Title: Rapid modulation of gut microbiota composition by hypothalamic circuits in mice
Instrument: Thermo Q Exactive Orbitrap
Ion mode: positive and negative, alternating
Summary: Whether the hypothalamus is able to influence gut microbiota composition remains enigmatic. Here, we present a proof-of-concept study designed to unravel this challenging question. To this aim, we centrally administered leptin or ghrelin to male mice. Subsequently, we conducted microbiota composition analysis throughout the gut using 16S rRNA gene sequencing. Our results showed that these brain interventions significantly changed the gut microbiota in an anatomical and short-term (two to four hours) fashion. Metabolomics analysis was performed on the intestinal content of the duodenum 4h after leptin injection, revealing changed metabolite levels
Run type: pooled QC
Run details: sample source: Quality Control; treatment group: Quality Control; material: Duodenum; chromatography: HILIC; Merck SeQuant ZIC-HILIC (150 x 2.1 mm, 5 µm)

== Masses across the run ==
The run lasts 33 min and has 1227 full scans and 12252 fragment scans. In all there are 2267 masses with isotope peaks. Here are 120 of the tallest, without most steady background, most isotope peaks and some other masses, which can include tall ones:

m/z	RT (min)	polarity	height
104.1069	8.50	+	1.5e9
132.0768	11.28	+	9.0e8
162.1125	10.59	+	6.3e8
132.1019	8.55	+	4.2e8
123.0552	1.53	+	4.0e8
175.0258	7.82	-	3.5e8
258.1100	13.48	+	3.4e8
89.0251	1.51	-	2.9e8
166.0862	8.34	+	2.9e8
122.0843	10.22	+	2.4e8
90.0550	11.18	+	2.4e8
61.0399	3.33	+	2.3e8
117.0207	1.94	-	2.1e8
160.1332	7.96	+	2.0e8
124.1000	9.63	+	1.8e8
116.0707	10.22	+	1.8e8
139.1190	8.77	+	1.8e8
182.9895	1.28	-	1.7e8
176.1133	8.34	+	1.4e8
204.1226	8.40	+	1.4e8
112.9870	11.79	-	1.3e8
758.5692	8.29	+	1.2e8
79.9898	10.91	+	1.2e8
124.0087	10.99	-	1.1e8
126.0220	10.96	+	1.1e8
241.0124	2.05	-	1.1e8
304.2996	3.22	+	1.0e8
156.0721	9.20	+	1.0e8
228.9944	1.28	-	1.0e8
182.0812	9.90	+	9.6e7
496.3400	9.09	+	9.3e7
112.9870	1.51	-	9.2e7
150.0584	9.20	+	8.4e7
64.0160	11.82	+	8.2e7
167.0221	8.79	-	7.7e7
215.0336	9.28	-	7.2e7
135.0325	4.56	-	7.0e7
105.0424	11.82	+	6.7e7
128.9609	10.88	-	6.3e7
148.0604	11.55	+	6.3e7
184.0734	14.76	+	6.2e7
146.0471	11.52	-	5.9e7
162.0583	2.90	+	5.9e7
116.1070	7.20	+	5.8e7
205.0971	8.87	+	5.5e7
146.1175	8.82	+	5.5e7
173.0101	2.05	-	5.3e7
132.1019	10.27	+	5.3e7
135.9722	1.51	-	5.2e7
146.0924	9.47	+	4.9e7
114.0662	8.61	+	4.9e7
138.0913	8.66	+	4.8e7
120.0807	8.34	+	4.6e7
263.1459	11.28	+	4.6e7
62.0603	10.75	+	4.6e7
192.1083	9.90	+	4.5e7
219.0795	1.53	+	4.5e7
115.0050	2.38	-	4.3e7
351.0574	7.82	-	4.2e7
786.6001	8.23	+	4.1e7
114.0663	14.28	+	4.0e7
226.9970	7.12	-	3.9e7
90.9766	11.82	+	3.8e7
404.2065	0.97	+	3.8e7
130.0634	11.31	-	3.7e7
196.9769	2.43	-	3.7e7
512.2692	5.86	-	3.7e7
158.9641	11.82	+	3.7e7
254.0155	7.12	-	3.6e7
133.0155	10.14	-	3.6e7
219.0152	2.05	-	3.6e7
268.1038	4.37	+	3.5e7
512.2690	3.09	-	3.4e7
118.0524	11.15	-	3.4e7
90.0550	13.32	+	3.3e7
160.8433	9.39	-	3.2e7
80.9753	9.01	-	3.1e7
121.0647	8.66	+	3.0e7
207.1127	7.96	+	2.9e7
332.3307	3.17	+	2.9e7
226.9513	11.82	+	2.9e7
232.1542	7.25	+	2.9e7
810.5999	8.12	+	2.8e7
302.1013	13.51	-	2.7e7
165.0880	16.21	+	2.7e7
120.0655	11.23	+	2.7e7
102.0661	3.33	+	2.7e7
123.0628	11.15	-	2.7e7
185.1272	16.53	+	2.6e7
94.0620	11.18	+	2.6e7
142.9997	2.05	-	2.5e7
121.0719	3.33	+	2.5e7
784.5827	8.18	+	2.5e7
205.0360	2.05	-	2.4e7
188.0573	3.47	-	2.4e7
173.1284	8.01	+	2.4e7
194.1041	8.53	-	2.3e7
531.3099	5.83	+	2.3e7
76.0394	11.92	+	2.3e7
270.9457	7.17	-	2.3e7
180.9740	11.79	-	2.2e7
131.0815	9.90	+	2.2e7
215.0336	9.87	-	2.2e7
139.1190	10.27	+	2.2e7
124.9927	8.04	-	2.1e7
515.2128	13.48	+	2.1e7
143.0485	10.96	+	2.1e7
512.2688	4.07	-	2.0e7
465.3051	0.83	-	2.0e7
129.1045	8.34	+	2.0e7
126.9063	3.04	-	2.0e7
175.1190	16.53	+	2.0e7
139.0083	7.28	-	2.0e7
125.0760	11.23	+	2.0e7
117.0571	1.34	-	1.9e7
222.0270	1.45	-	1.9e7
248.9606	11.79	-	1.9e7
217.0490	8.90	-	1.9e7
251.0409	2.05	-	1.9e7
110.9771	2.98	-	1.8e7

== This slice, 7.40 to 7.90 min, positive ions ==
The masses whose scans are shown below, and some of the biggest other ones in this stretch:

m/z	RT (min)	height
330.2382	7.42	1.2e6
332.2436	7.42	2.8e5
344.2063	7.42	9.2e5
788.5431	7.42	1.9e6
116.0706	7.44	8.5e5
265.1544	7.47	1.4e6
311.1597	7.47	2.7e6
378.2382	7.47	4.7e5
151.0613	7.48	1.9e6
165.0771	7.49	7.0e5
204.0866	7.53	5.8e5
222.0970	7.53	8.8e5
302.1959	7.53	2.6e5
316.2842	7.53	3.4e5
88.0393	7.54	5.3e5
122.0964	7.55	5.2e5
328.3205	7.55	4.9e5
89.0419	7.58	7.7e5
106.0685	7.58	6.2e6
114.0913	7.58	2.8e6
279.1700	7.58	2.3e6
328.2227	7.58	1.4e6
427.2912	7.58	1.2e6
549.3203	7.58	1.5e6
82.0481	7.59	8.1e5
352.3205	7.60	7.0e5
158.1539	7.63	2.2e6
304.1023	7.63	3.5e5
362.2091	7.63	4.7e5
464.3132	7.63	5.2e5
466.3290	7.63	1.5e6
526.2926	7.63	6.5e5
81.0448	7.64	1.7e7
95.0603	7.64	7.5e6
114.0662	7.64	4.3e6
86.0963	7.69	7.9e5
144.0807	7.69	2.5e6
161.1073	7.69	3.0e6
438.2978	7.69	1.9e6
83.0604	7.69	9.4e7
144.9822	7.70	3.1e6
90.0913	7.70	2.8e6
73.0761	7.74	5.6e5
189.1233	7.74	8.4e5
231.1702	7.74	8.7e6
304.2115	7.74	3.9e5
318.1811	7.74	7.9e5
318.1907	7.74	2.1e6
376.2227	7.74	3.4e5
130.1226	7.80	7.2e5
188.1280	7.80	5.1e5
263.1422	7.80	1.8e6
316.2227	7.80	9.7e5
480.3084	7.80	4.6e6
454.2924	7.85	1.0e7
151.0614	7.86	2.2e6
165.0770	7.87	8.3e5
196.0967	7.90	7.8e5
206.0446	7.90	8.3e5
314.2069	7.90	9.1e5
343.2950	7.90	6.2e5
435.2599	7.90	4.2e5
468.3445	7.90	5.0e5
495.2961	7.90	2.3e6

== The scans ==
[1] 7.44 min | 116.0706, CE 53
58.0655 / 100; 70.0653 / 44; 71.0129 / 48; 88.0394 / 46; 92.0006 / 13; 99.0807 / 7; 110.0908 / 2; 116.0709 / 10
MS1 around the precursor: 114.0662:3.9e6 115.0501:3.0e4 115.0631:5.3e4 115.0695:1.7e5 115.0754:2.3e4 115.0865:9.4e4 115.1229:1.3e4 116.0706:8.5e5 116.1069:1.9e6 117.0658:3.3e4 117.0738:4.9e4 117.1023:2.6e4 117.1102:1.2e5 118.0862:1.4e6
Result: Likely formula C5H9NO2 ([M+H]+, ion C5H10NO2+).
Assigned peaks: 58.0655 C3H8N+ loss of C2H2O2; 70.0653 C4H8N+ loss of CH2O2; 71.0129 C3H3O2+ loss of C2H7N; 88.0394 C3H6NO2+ loss of C2H4; 116.0709 C5H10NO2+ precursor

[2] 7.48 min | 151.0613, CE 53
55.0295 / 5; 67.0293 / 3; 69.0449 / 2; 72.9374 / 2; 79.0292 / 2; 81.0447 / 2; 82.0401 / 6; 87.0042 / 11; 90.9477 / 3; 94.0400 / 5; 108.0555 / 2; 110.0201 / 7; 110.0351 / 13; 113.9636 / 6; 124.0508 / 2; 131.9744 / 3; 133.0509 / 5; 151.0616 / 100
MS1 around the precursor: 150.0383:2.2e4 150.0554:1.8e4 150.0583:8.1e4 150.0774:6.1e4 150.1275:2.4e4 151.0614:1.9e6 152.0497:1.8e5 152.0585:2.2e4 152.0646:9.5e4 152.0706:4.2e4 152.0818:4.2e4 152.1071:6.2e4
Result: Composition C6H7N4O+; not identified further. Class: Imidazopyrimidines.
Assigned peaks: 55.0295 C2H3N2+ loss of C4H4N2O; 67.0293 C3H3N2+ loss of C3H4N2O; 69.0449 C3H5N2+ loss of C3H2N2O; 79.0292 C4H3N2+ loss of C2H4N2O; 81.0447 C4H5N2+ loss of C2H2N2O; 82.0401 C3H4N3+ loss of C3H3NO; 94.0400 C4H4N3+ loss of C2H3NO; 108.0555 C5H6N3+ loss of HNCO; 110.0351 C4H4N3O+ loss of C2H3N; 124.0508 C5H6N3O+ loss of HCN; 133.0509 C6H5N4+ loss of H2O; 151.0616 C6H7N4O+ precursor

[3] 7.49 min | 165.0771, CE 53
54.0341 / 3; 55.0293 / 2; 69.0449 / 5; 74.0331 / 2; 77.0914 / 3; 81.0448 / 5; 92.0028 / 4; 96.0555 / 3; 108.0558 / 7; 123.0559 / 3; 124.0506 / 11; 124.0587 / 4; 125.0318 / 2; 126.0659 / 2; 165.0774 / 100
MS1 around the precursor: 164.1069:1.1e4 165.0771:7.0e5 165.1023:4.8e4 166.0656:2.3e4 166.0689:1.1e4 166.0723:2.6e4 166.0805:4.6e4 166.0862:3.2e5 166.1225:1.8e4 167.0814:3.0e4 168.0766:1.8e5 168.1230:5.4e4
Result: Composition C7H9N4O+; not identified further. Class: Imidazopyrimidines.
Assigned peaks: 54.0341 C3H4N+; 55.0293 C2H3N2+; 69.0449 C3H5N2+ loss of C4H4N2O; 81.0448 C4H5N2+ loss of C3H4N2O; 96.0555 C4H6N3+ loss of C3H3NO; 108.0558 C5H6N3+ loss of C2H3NO; 123.0559 C6H7N2O+ loss of CH2N2; 124.0506 C5H6N3O+ loss of C2H3N; 126.0659 C5H8N3O+ loss of C2HN; 165.0774 C7H9N4O+ precursor

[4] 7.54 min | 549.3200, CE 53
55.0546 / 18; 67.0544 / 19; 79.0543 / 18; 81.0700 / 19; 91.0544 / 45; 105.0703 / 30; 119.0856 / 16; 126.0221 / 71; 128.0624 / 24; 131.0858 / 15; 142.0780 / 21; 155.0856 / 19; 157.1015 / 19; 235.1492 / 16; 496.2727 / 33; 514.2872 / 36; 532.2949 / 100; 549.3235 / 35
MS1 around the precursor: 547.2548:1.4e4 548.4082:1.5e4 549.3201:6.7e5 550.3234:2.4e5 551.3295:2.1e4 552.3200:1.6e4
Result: Best ion formula, uncertain: C26H49N2O8S+. This spectrum alone may not be enough to confirm it.
Assigned peaks: 55.0546 C4H7+; 67.0544 C5H7+; 79.0543 C6H7+; 81.0700 C6H9+; 91.0544 C7H7+; 105.0703 C8H9+; 119.0856 C9H11+; 126.0221 C2H8NO3S+; 128.0624 C10H8+•; 131.0858 C10H11+; 142.0780 C11H10+•; 155.0856 C12H11+; 157.1015 C12H13+; 235.1492 C18H19+; 496.2727 C26H42NO6S+ loss of 2 H2O + NH3; 532.2949 C26H46NO8S+ loss of NH3; 549.3235 C26H49N2O8S+ precursor

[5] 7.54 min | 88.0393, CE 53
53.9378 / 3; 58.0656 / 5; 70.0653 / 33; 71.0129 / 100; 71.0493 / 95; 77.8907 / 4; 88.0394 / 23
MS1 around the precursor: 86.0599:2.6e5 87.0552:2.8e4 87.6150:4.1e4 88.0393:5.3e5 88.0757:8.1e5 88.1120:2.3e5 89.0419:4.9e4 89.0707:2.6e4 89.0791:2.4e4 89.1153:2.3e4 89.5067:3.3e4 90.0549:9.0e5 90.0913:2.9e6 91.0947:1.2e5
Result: Composition C3H6NO2+; not identified further. A better scan would help confirm this. The spectrum may be mixed.

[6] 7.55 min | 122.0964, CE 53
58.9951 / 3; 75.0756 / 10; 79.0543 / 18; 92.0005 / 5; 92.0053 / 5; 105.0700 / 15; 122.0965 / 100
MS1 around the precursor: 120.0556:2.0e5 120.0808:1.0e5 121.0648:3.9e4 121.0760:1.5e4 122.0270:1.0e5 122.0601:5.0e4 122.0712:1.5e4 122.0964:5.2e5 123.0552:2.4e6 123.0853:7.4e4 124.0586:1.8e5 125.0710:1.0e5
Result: Composition C8H12N+; not identified further.
Assigned peaks: 79.0543 C6H7+ loss of C2H5N; 105.0700 C8H9+ loss of NH3; 122.0965 C8H12N+ precursor

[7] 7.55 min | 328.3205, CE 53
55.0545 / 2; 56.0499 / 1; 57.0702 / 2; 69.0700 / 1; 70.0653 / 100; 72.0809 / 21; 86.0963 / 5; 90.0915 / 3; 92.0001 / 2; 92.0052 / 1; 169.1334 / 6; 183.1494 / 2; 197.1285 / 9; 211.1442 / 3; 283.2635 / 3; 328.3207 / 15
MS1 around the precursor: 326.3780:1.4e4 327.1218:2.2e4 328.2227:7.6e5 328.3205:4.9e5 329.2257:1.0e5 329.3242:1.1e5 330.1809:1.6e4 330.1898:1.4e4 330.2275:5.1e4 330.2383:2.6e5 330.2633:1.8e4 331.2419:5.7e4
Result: Composition C20H42NO2+; not identified further. Class: Fatty Acyls.

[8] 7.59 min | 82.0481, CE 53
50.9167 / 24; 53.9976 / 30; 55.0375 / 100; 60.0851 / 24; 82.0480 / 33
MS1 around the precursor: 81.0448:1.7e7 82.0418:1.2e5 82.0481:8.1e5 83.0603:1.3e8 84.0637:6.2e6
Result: Composition C4H5N2+; not identified further. The selected precursor is its M+1 isotope peak.

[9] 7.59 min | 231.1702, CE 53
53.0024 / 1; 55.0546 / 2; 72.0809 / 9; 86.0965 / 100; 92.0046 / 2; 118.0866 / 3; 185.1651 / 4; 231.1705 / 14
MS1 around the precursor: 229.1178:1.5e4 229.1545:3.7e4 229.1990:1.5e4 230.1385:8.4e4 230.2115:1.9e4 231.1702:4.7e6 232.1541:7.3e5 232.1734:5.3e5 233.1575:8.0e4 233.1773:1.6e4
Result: [M+H]+ of C11H22N2O3; a weak lead is H-Ile-Val-OH, CCC(C)C(N)C(=O)NC(C(=O)O)C(C)C or something close to it. Class: Carboxylic acids and derivatives.
Assigned peaks: 72.0809 C4H10N+; 86.0965 C5H12N+; 231.1705 C11H23N2O3+ precursor

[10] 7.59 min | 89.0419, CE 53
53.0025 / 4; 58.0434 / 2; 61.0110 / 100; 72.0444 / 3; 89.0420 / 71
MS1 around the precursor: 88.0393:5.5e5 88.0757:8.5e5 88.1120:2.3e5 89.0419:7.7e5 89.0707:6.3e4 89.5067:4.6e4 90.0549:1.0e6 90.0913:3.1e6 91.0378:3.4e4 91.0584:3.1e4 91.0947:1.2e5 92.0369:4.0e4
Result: Composition C4H9S+; not identified further.
Assigned peaks: 61.0110 C2H5S+ loss of C2H4; 89.0420 C4H9S+ precursor

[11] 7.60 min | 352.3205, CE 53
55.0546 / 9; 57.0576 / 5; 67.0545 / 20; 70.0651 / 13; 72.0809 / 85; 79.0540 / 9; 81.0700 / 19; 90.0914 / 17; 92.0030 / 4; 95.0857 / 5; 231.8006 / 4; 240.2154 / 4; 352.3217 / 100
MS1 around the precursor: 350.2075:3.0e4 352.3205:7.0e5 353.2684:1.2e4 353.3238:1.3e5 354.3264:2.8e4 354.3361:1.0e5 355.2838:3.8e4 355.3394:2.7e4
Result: [M+H]+ of C22H41NO2; a weak lead is 2-(dimethylamino)ethyl (9Z,12Z)-octadeca-9,12-dienoate, CCCCCC=CCC=CCCCCCCCC(=O)OCCN(C)C or something close to it. Class: Fatty Acyls.
Assigned peaks: 55.0546 C4H7+; 67.0545 C5H7+; 70.0651 C4H8N+; 72.0809 C4H10N+; 79.0540 C6H7+; 81.0700 C6H9+; 90.0914 C4H12NO+; 95.0857 C7H11+; 352.3217 C22H42NO2+ precursor

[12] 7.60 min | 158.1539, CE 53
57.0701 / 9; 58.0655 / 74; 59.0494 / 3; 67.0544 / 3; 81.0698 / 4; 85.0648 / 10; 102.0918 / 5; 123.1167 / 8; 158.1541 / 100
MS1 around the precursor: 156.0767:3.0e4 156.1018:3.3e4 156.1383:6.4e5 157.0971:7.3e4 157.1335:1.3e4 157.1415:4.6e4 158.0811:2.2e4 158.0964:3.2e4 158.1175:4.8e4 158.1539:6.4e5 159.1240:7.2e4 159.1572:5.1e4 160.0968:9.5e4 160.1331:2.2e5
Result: Likely 2,2,6,6-Tetramethyl-4-piperidinol, CC1(C)CC(O)CC(C)(C)N1 (C9H19NO, [M+H]+).
Assigned peaks: 57.0701 C4H9+; 58.0655 C3H8N+; 67.0544 C5H7+; 81.0698 C6H9+; 85.0648 C5H9O+ loss of C4H11N; 102.0918 C5H12NO+ loss of C4H8; 123.1167 C9H15+ loss of H2O + NH3; 158.1541 C9H20NO+ precursor
Chance of each structure for C9H19NO [M+H]+: 2,2,6,6-Tetramethyl-4-piperidinol, CC1(C)CC(O)CC(C)(C)N1 (77%); other (23%)

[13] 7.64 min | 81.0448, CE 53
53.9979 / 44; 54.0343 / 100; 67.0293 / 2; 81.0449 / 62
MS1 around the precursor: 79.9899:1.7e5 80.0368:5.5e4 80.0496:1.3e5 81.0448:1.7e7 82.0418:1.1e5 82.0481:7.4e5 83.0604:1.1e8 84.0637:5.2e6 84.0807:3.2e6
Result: Likely formula C4H4N2 ([M+H]+, ion C4H5N2+).
Assigned peaks: 54.0343 C3H4N+ loss of HCN; 81.0449 C4H5N2+ precursor

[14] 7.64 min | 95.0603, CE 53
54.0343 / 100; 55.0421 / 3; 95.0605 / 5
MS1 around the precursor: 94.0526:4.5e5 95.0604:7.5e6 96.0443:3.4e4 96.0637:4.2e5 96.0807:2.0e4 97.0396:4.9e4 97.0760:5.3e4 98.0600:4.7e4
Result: Composition C5H7N2+; not identified further.
Assigned peaks: 54.0343 C3H4N+ loss of C2H3N; 95.0605 C5H7N2+ precursor

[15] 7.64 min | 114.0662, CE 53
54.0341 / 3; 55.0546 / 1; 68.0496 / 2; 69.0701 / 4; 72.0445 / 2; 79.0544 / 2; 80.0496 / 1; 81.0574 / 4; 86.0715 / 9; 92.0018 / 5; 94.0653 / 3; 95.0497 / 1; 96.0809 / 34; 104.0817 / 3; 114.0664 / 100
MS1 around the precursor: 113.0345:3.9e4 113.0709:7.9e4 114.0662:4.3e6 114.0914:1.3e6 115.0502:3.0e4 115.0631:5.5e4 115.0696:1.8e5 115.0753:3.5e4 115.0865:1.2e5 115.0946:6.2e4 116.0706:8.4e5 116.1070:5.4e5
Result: Composition C4H8N3O+; not identified further.

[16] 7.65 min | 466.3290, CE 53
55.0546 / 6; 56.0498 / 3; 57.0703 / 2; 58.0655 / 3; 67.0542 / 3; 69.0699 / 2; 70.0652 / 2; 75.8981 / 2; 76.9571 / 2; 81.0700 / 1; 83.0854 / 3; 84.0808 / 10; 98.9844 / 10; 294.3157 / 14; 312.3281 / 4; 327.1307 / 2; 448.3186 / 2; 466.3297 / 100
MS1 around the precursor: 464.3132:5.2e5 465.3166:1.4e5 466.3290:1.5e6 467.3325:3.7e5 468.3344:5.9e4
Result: Probably LPE O-18:1, C23H48NO6P, as [M+H]+.
Assigned peaks: 55.0546 C4H7+; 56.0498 C3H6N+; 57.0703 C4H9+; 58.0655 C3H8N+; 67.0542 C5H7+; 69.0699 C5H9+; 70.0652 C4H8N+; 81.0700 C6H9+; 83.0854 C6H11+; 84.0808 C5H10N+; 98.9844 H4O4P+; 294.3157 C20H40N+; 448.3186 C23H47NO5P+ loss of H2O; 466.3297 C23H49NO6P+ precursor

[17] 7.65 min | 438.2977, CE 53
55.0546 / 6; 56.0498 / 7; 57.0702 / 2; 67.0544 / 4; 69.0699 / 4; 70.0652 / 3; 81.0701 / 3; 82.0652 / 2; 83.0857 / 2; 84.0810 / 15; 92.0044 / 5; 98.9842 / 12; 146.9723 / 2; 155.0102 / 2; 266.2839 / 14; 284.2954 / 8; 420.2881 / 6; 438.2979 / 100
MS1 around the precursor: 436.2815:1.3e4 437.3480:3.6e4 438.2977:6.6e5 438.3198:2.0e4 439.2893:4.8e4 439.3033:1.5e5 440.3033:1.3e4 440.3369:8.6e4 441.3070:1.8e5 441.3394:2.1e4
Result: Tentatively the lipid LPE O-16:1 (C21H44NO6P, [M+H]+).
Assigned peaks: 55.0546 C4H7+; 56.0498 C3H6N+; 57.0702 C4H9+; 67.0544 C5H7+; 69.0699 C5H9+; 70.0652 C4H8N+; 81.0701 C6H9+; 82.0652 C5H8N+; 83.0857 C6H11+; 84.0810 C5H10N+; 98.9842 H4O4P+; 155.0102 C3H8O5P+; 266.2839 C18H36N+; 284.2954 C18H38NO+; 420.2881 C21H43NO5P+ loss of H2O; 438.2979 C21H45NO6P+ precursor

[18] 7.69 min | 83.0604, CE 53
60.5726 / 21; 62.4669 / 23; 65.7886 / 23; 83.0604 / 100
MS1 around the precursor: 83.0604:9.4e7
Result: Composition C4H7N2+; not identified further. A better scan would help confirm this.

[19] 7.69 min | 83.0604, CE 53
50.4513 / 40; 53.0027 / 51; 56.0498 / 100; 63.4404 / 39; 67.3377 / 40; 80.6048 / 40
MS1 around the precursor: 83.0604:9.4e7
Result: Likely formula C4H6N2 ([M+H]+, ion C4H7N2+). Some main peaks are unassigned, so the spectrum may be mixed.

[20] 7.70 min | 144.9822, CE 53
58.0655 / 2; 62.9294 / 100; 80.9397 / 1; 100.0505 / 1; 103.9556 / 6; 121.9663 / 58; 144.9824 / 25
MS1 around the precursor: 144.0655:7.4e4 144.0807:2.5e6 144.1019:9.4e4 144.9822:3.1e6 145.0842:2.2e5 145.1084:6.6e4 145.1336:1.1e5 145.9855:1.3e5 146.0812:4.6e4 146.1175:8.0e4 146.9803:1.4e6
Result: Reads as inorganic or metal-containing ion.

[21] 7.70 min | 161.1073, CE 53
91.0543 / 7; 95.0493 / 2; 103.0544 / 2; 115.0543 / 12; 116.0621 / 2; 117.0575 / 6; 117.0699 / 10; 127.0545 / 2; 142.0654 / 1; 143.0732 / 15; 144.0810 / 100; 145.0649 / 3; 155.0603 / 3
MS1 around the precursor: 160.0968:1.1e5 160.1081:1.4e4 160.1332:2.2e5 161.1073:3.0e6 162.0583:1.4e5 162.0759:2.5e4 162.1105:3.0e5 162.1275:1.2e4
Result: Likely Tryptamine, NCCc1c[nH]c2ccccc12 (C10H12N2, [M+H]+). Class: Indoles and derivatives.
Assigned peaks: 91.0543 C7H7+ loss of C3H6N2; 115.0543 C9H7+ loss of CH6N2; 117.0699 C9H9+ loss of CH4N2; 143.0732 C10H9N+•; 144.0810 C10H10N+ loss of NH3
Chance of each structure for C10H12N2 [M+H]+: Tryptamine, NCCc1c[nH]c2ccccc12 (82%); other (18%)

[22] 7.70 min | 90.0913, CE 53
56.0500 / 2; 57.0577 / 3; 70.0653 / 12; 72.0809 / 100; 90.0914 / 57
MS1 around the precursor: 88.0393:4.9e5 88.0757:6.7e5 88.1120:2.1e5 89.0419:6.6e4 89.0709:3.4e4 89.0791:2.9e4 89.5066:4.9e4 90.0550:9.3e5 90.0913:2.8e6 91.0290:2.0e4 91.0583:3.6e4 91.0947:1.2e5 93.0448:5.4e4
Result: Likely Dimethylethanolamine, CN(C)CCO (C4H11NO, [M+H]+). Class: Organonitrogen compounds.
Assigned peaks: 72.0809 C4H10N+ loss of H2O; 90.0914 C4H12NO+ precursor
Chance of each structure for C4H11NO [M+H]+: Dimethylethanolamine, CN(C)CCO (77%); other (23%)

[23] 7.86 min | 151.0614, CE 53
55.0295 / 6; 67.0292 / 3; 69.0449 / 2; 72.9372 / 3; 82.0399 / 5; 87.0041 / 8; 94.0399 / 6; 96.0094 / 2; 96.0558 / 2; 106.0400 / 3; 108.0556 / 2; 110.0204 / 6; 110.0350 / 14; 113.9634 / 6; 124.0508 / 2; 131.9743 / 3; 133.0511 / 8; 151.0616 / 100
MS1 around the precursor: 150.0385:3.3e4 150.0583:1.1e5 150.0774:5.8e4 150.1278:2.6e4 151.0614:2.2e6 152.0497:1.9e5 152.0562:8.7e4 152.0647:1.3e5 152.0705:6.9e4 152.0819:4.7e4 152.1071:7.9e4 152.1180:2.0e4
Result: Composition C6H7N4O+; not identified further. Class: Imidazopyrimidines.
Assigned peaks: 55.0295 C2H3N2+ loss of C4H4N2O; 67.0292 C3H3N2+ loss of C3H4N2O; 69.0449 C3H5N2+ loss of C3H2N2O; 82.0399 C3H4N3+ loss of C3H3NO; 94.0399 C4H4N3+ loss of C2H3NO; 96.0558 C4H6N3+ loss of C2HNO; 106.0400 C5H4N3+ loss of CH3NO; 108.0556 C5H6N3+ loss of HNCO; 110.0350 C4H4N3O+ loss of C2H3N; 124.0508 C5H6N3O+ loss of HCN; 133.0511 C6H5N4+ loss of H2O; 151.0616 C6H7N4O+ precursor

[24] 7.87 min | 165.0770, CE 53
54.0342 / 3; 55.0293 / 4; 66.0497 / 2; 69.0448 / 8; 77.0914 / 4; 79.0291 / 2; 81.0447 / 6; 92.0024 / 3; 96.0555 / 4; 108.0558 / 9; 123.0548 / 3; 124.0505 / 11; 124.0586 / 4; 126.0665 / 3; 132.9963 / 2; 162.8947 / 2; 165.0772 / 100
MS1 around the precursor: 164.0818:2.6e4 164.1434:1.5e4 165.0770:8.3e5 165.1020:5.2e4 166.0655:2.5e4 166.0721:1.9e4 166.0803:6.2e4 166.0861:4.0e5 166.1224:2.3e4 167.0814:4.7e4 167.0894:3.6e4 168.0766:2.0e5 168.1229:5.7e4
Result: Composition C7H9N4O+; not identified further. Class: Imidazopyrimidines.
Assigned peaks: 54.0342 C3H4N+; 55.0293 C2H3N2+; 69.0448 C3H5N2+ loss of C4H4N2O; 79.0291 C4H3N2+ loss of C3H6N2O; 81.0447 C4H5N2+ loss of C3H4N2O; 96.0555 C4H6N3+ loss of C3H3NO; 108.0558 C5H6N3+ loss of C2H3NO; 123.0548 C6H7N2O+ loss of CH2N2; 124.0505 C5H6N3O+ loss of C2H3N; 126.0665 C5H8N3O+ loss of C2HN; 165.0772 C7H9N4O+ precursor

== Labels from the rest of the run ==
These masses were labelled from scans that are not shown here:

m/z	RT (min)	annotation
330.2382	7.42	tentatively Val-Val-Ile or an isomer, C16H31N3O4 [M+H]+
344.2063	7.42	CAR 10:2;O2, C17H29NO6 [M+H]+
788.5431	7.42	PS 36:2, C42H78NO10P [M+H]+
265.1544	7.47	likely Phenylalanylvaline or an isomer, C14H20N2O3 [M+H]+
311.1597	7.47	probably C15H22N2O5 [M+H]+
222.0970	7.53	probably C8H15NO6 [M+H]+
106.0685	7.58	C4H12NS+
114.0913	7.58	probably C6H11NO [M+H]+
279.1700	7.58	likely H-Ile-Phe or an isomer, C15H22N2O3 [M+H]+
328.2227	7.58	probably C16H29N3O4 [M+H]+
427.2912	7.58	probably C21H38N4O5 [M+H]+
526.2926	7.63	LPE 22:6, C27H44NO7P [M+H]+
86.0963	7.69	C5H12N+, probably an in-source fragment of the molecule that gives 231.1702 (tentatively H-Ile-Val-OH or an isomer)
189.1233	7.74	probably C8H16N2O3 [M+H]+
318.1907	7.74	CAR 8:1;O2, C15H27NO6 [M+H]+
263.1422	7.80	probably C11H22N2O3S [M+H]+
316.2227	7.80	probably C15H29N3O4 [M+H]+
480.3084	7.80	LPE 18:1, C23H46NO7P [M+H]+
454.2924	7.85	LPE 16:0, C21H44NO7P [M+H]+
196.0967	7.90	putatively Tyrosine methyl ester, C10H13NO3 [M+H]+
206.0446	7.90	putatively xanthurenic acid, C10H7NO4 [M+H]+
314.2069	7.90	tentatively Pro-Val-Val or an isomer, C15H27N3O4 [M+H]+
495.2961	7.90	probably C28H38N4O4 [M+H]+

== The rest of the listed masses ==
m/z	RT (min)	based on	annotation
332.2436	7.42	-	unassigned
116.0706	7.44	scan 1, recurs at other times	probably C5H9NO2 [M+H]+ (perhaps background, or a peak's tail)
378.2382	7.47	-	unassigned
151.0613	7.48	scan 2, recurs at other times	C6H7N4O+ (perhaps background, or a peak's tail)
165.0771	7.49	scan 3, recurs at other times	C7H9N4O+ (perhaps background, or a peak's tail)
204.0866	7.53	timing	probably [M+H-H2O]+ of the molecule that gives 222.0970 (C8H15NO6)
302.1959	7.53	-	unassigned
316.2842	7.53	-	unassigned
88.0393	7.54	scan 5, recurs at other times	probably C3H6NO2+ (the spectrum may be mixed) (perhaps background, or a peak's tail)
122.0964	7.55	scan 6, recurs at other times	C8H12N+ (perhaps background, or a peak's tail)
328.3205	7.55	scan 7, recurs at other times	C20H42NO2+ (perhaps background, or a peak's tail)
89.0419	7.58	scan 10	C4H9S+
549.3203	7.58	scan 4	tentatively C26H49N2O8S+
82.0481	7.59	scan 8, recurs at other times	perhaps an isotope peak of C4H5N2+ (perhaps background, or a peak's tail)
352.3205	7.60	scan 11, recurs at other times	tentatively 2-(dimethylamino)ethyl (9Z,12Z)-octadeca-9,12-dienoate or an isomer, C22H41NO2 [M+H]+ (perhaps background, or a peak's tail)
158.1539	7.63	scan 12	likely 2,2,6,6-Tetramethyl-4-piperidinol, C9H19NO [M+H]+, usually a lab contaminant
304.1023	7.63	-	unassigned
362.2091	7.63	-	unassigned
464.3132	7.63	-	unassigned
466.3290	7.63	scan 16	likely LPE O-18:1, C23H48NO6P [M+H]+
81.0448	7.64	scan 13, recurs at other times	probably C4H4N2 [M+H]+ (perhaps background, or a peak's tail)
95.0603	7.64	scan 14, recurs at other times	C5H7N2+ (perhaps background, or a peak's tail)
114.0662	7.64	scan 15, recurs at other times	probably C4H8N3O+ (perhaps background, or a peak's tail)
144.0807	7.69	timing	probably [M+H-NH3]+ of the molecule that gives 161.1073 (likely Tryptamine)
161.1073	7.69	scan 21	likely Tryptamine, C10H12N2 [M+H]+
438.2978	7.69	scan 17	tentatively LPE O-16:1, C21H44NO6P [M+H]+
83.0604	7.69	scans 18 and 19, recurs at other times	probably C4H6N2 [M+H]+ (the spectrum may be mixed) (perhaps background, or a peak's tail)
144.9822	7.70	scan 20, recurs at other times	probably an inorganic or metal-containing ion (perhaps background, or a peak's tail)
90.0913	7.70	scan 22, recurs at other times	likely Dimethylethanolamine, C4H11NO [M+H]+ (perhaps background, or a peak's tail)
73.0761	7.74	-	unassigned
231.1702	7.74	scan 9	tentatively H-Ile-Val-OH or an isomer, C11H22N2O3 [M+H]+
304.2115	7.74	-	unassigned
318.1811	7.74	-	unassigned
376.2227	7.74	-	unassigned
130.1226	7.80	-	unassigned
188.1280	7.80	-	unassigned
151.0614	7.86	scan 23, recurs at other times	C6H7N4O+ (perhaps background, or a peak's tail)
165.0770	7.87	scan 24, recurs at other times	C7H9N4O+ (perhaps background, or a peak's tail)
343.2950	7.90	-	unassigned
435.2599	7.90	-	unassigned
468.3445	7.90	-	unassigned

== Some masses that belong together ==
- At 7.53 min, 2 masses probably come from one molecule, C8H15NO6: 222.0970 [M+H]+ and 204.0866 [M+H-H2O]+.
- At 7.69 min, 2 masses probably come from one molecule, likely Tryptamine (C10H12N2): 161.1073 [M+H]+ and 144.0807 [M+H-NH3]+.
- At 7.74 min, 2 masses probably come from one molecule, tentatively H-Ile-Val-OH or an isomer (C11H22N2O3): 231.1702 [M+H]+ and 86.0963 fragment.